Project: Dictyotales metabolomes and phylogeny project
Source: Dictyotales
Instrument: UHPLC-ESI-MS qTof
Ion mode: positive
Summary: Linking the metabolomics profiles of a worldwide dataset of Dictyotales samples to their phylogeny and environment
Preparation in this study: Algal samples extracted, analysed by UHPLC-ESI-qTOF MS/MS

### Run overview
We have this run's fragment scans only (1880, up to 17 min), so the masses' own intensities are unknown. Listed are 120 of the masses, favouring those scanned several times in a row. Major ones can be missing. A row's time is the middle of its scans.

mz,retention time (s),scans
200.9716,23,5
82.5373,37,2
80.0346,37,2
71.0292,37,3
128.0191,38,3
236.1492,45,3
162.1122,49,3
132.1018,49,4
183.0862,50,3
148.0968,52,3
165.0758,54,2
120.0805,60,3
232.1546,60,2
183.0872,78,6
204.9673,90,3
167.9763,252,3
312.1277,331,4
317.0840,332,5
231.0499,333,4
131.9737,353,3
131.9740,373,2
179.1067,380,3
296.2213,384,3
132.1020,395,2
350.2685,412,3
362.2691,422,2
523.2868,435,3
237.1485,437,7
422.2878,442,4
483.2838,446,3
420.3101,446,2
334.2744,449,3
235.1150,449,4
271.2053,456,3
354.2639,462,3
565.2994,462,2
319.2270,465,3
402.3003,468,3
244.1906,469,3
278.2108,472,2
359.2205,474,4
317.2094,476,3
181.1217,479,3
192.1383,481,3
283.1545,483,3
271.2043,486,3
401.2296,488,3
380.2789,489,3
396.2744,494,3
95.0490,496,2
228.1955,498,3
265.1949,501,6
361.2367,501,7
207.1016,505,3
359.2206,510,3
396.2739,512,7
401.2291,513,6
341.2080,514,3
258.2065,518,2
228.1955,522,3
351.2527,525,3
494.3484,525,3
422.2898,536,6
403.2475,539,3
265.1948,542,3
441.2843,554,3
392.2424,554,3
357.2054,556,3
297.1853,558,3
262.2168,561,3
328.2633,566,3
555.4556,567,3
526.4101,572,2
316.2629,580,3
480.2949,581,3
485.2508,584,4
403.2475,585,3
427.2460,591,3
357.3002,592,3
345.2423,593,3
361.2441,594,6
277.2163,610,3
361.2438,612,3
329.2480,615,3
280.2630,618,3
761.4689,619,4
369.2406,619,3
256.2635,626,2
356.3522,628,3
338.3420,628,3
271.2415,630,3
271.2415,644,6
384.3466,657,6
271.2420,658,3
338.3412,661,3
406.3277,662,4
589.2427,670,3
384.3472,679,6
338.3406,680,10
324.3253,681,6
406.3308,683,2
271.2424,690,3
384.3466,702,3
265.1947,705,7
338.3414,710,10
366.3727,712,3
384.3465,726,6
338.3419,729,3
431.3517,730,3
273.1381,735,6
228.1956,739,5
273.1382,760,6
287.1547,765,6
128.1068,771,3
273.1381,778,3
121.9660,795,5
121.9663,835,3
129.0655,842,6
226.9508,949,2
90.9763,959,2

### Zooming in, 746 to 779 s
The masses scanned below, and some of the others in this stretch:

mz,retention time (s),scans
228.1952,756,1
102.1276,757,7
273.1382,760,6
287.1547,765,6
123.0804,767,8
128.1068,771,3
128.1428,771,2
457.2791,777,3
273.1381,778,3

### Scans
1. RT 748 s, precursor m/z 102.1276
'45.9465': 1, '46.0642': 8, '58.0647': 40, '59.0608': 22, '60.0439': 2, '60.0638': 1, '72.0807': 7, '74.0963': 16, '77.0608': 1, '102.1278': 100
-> [M+H]+ of C6H15N, probably Triethylamine, CCN(CC)CC. Confidence 0.82.
Ranked candidates for C6H15N [M+H]+: Triethylamine, CCN(CC)CC, p=0.82; not listed, p=0.18
Peak assignments: 46.0642 = C2H8N+ (C4H8 lost); 58.0647 = C3H8N+ (C3H8 lost); 72.0807 = C4H10N+ (C2H6 lost); 74.0963 = C4H12N+ (C2H4 lost); 102.1278 = precursor

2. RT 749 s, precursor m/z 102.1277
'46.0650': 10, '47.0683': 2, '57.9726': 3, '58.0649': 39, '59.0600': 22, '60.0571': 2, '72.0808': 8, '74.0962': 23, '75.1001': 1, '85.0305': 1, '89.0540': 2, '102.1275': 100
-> [M+H]+ of C6H15N, probably Triethylamine, CCN(CC)CC. Confidence 0.82. Likely class: Organonitrogen compounds.
Ranked candidates for C6H15N [M+H]+: Triethylamine, CCN(CC)CC, p=0.82; not listed, p=0.18
Peak assignments: 46.0650 = C2H8N+ (C4H8 lost); 58.0649 = C3H8N+ (C3H8 lost); 72.0808 = C4H10N+ (C2H6 lost); 74.0962 = C4H12N+ (C2H4 lost); 102.1275 = precursor

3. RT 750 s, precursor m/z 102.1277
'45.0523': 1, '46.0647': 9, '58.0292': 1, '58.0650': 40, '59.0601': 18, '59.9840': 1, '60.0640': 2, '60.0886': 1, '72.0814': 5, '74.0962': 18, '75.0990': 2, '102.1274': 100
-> [M+H]+ of C6H15N, probably Triethylamine, CCN(CC)CC. Confidence 0.82. Likely class: Organonitrogen compounds.
Ranked candidates for C6H15N [M+H]+: Triethylamine, CCN(CC)CC, p=0.82; not listed, p=0.18
Peak assignments: 46.0647 = C2H8N+ (C4H8 lost); 58.0650 = C3H8N+ (C3H8 lost); 72.0814 = C4H10N+ (C2H6 lost); 74.0962 = C4H12N+ (C2H4 lost); 102.1274 = precursor

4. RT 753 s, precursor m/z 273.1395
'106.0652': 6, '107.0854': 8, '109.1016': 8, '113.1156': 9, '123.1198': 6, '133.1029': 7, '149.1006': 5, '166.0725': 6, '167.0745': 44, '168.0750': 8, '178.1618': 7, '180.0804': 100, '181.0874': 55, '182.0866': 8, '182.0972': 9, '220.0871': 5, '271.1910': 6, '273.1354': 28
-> C19H17N2+; most likely C19H16N2 as [M+H]+. No structure assigned. This scan alone may not settle the call. Confidence 0.76.
Peak assignments: 106.0652 = C7H8N+; 107.0854 = C8H11+; 180.0804 = C13H10N+ (C6H7N lost); 181.0874 = C13H11N+•; 182.0972 = C13H12N+ (C6H5N lost); 273.1354 = precursor

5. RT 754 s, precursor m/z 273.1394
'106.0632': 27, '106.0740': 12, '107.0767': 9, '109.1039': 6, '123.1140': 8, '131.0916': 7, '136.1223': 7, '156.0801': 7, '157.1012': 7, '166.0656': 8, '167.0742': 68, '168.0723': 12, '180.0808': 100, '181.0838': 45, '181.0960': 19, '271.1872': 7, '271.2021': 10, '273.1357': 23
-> Ion formula probably C19H17N2+. This scan alone may not settle the call.

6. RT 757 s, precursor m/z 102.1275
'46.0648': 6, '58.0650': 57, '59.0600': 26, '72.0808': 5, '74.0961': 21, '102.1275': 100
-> [M+H]+ of C6H15N, probably Triethylamine, CCN(CC)CC. Confidence 0.82.
Ranked candidates for C6H15N [M+H]+: Triethylamine, CCN(CC)CC, p=0.82; not listed, p=0.18
Peak assignments: 46.0648 = C2H8N+ (C4H8 lost); 58.0650 = C3H8N+ (C3H8 lost); 72.0808 = C4H10N+ (C2H6 lost); 74.0961 = C4H12N+ (C2H4 lost); 102.1275 = precursor

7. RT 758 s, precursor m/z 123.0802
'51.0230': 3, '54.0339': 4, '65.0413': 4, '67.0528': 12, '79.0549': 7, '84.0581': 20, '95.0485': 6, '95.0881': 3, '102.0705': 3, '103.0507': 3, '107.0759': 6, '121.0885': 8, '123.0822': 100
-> Losses from the precursor: C2H4 to 95.0485. Low-mass fragments fit 79.0549 C6H7+, 54.0339 C3H4N+, 51.0230 C4H3+. No formula scored well. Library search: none.

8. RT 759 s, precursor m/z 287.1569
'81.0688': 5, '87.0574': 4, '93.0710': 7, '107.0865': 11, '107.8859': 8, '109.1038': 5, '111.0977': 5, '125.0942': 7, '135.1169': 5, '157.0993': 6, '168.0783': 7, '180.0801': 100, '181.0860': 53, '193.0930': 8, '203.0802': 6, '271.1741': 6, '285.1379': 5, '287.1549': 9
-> C17H23N2S+; most likely C17H22N2S as [M+H]+. No structure assigned. Confidence 0.83.
Ranked candidates for C17H22N2S [M+H]+: CSCC1CC2c3cccc4[nH]cc(c34)CC2N(C)C1, p=0.10; CSCC1CC2c3cccc4c3C(C=N4)CC2N(C)C1, p=0.03; not listed, p=0.87
Peak assignments: 81.0688 = C6H9+; 93.0710 = C7H9+; 107.0865 = C8H11+; 135.1169 = C10H15+; 180.0801 = C13H10N+; 287.1549 = precursor

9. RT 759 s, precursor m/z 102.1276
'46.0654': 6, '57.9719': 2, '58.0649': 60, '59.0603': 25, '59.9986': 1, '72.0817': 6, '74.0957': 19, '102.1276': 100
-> [M+H]+ of C6H15N, probably Triethylamine, CCN(CC)CC. Confidence 0.82. Likely class: Organonitrogen compounds.
Ranked candidates for C6H15N [M+H]+: Triethylamine, CCN(CC)CC, p=0.82; not listed, p=0.18
Peak assignments: 46.0654 = C2H8N+ (C4H8 lost); 58.0649 = C3H8N+ (C3H8 lost); 72.0817 = C4H10N+ (C2H6 lost); 74.0957 = C4H12N+ (C2H4 lost); 102.1276 = precursor

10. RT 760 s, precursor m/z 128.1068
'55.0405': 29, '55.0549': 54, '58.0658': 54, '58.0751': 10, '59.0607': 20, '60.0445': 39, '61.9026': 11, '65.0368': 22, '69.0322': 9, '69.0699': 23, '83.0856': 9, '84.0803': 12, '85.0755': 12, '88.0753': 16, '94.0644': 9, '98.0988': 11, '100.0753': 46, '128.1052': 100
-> Losses from the precursor: C2H4 to 100.0753, CH3NO to 83.0856, C5H8 to 60.0445. Low-mass fragments fit 88.0753 C4H10NO+, 85.0755 C4H9N2+, 84.0803 C5H10N+, 83.0856 C6H11+, 69.0699 C5H9+, 60.0445 C2H6NO+, 59.0607 C2H7N2+, 58.0658 C3H8N+, 55.0549 C4H7+. Formula candidates: C7H14NO+ 0.27. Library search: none.

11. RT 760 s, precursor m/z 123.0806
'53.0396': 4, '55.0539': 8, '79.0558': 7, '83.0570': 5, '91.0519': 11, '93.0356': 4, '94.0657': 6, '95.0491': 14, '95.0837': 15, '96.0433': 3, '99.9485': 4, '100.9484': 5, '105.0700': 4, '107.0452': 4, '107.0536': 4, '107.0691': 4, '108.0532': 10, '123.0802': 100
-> Ion formula C8H11O+; adduct and structure open.

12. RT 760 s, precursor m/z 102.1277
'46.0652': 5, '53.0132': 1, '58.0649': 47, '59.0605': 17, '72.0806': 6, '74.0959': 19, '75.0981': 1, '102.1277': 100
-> [M+H]+ of C6H15N, probably Triethylamine, CCN(CC)CC. Confidence 0.82.
Ranked candidates for C6H15N [M+H]+: Triethylamine, CCN(CC)CC, p=0.82; not listed, p=0.18
Peak assignments: 46.0652 = C2H8N+ (C4H8 lost); 58.0649 = C3H8N+ (C3H8 lost); 72.0806 = C4H10N+ (C2H6 lost); 74.0959 = C4H12N+ (C2H4 lost); 102.1277 = precursor

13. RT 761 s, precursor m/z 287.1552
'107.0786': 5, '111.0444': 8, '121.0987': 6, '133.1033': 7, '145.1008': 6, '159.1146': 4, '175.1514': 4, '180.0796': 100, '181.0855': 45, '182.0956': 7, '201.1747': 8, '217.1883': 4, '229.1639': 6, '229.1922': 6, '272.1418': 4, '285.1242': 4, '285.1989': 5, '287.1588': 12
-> C17H23N2S+; most likely C17H22N2S as [M+H]+. No structure assigned. This scan alone may not settle the call. Confidence 0.77.
Peak assignments: 133.1033 = C7H17S+; 145.1008 = C11H13+; 180.0796 = C13H10N+; 182.0956 = C13H12N+; 287.1588 = precursor

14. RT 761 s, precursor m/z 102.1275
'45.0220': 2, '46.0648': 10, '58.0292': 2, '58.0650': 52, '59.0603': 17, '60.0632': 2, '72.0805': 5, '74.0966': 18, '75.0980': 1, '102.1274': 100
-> [M+H]+ of C6H15N, probably Triethylamine, CCN(CC)CC. Confidence 0.82.
Ranked candidates for C6H15N [M+H]+: Triethylamine, CCN(CC)CC, p=0.82; not listed, p=0.18
Peak assignments: 46.0648 = C2H8N+ (C4H8 lost); 58.0650 = C3H8N+ (C3H8 lost); 72.0805 = C4H10N+ (C2H6 lost); 74.0966 = C4H12N+ (C2H4 lost); 102.1274 = precursor

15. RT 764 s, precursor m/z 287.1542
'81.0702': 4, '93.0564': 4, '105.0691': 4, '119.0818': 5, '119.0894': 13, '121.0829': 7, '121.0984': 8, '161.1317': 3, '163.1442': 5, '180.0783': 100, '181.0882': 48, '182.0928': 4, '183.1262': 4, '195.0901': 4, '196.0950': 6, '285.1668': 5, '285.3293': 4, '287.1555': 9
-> Ion formula probably C20H19N2+. This scan alone may not settle the call. Some main peaks are unassigned, so the spectrum may be mixed.

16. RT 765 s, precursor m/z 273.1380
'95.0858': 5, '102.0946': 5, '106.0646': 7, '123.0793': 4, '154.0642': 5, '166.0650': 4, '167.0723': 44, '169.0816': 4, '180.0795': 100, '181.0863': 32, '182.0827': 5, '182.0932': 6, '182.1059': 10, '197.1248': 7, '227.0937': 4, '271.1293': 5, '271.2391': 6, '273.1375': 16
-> C19H17N2+; most likely C19H16N2 as [M+H]+. No structure assigned. This scan alone may not settle the call. Confidence 0.76.
Peak assignments: 95.0858 = C7H11+; 106.0646 = C7H8N+; 154.0642 = C11H8N+; 166.0650 = C12H8N+; 167.0723 = C12H9N+•; 180.0795 = C13H10N+ (C6H7N lost); 273.1375 = precursor

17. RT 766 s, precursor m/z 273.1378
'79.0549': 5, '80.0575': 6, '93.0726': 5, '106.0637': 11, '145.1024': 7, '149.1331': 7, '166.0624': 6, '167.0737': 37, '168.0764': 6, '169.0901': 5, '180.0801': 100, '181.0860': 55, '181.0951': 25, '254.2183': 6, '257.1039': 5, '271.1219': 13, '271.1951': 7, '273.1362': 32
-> C19H17N2+; most likely C19H16N2 as [M+H]+. No structure assigned. Confidence 0.82.
Peak assignments: 79.0549 = C6H7+; 167.0737 = C12H9N+•; 180.0801 = C13H10N+ (C6H7N lost); 273.1362 = precursor

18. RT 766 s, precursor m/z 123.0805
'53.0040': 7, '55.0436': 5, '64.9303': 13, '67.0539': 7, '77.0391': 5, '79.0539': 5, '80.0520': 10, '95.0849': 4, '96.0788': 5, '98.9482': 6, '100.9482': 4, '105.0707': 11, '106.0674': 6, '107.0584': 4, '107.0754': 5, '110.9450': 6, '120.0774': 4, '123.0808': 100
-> Losses from the precursor: H2O to 105.0707, CO to 95.0849, C2H6O to 77.0391. Low-mass fragments fit 105.0707 C8H9+, 79.0539 C6H7+, 77.0391 C6H5+, 67.0539 C5H7+. No formula scored well. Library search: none.

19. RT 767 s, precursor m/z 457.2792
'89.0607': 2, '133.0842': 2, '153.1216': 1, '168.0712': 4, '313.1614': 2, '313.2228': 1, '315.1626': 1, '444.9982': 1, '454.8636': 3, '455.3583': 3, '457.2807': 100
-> Ion formula probably C22H42NaO8+. This scan alone may not settle the call.

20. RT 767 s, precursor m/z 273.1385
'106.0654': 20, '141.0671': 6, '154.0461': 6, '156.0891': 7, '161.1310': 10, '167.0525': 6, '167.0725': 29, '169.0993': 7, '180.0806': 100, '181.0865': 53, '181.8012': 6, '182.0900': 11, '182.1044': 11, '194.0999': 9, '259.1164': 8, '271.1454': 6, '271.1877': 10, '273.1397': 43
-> C19H17N2+; most likely C19H16N2 as [M+H]+. No structure assigned. This scan alone may not settle the call. Confidence 0.76.
Peak assignments: 106.0654 = C7H8N+; 167.0725 = C12H9N+•; 180.0806 = C13H10N+ (C6H7N lost); 273.1397 = precursor

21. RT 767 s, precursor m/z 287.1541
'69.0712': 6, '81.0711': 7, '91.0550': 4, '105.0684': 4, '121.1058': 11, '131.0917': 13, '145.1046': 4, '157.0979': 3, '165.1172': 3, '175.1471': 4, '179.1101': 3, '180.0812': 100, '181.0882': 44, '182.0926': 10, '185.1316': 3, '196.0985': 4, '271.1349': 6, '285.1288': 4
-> Ion formula probably C20H19N2+. Confidence 0.61.
Peak assignments: 91.0550 = C7H7+; 180.0812 = C13H10N+; 181.0882 = C13H11N+•

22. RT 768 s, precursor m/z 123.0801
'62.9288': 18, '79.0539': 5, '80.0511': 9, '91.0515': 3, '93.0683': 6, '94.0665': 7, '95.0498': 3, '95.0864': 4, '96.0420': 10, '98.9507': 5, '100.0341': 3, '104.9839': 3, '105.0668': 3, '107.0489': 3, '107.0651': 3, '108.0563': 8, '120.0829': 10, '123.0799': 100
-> Ion formula probably C8H11O+.

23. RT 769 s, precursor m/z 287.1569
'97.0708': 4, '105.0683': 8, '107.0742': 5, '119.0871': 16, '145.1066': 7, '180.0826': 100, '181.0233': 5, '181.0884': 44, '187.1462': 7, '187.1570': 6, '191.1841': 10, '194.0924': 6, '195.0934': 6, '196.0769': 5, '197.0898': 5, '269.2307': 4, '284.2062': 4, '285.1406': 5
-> C17H23N2S+; most likely C17H22N2S as [M+H]+. No structure assigned. Confidence 0.83.
Ranked candidates for C17H22N2S [M+H]+: CSCC1CC2c3cccc4[nH]cc(c34)CC2N(C)C1, p=0.10; not listed, p=0.90
Peak assignments: 180.0826 = C10H14NS+; 195.0934 = C10H15N2S+ (C7H8 lost)

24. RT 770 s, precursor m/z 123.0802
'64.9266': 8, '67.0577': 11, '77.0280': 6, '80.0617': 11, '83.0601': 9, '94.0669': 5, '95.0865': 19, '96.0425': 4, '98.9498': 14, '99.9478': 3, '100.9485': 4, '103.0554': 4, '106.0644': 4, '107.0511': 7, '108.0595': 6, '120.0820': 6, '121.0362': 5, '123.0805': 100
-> Losses from the precursor: CO to 95.0865. Low-mass fragments fit 95.0865 C7H11+, 83.0601 C4H7N2+. No formula scored well. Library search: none.

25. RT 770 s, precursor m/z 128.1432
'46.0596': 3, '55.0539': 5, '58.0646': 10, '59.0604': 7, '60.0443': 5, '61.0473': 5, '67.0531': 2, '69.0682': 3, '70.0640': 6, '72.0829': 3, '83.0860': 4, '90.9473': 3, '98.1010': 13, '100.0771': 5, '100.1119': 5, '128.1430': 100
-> C8H18N+; most likely C8H17N as [M+H]+. No structure assigned.

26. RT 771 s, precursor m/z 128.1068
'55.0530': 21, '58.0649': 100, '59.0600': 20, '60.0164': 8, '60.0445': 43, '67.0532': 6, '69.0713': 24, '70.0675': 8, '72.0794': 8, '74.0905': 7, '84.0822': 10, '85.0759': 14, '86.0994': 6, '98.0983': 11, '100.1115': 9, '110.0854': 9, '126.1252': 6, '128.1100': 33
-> Ion formula C7H14NO+; adduct and structure open. This scan alone may not settle the call. Confidence 0.98.
Peak assignments: 55.0530 = C4H7+ (C3H7NO lost); 58.0649 = C3H8N+ (C4H6O lost); 60.0445 = C2H6NO+ (C5H8 lost); 67.0532 = C5H7+ (C2H7NO lost); 100.1115 = C6H14N+ (CO lost)

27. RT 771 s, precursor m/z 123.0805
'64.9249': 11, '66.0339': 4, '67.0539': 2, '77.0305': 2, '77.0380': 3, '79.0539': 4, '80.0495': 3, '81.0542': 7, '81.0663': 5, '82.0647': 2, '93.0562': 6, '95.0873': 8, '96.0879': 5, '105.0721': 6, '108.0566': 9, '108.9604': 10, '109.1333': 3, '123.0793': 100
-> Ion formula probably C8H11O+.

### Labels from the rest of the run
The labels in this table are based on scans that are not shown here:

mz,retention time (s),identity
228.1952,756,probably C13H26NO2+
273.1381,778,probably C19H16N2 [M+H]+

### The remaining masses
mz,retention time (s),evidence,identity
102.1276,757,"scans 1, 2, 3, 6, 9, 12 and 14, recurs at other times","likely Triethylamine, C6H15N [M+H]+, usually a lab contaminant (perhaps background, or a peak's tail)"
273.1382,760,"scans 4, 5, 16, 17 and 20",probably C19H16N2 [M+H]+
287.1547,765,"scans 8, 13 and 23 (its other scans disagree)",probably C17H22N2S [M+H]+
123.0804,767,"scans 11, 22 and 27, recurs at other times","probably C8H11O+ (perhaps background, or a peak's tail)"
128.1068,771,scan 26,probably C7H14NO+
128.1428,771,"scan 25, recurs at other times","probably C8H17N [M+H]+ (perhaps background, or a peak's tail)"
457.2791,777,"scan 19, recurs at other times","tentatively C22H42NaO8+ (perhaps background, or a peak's tail)"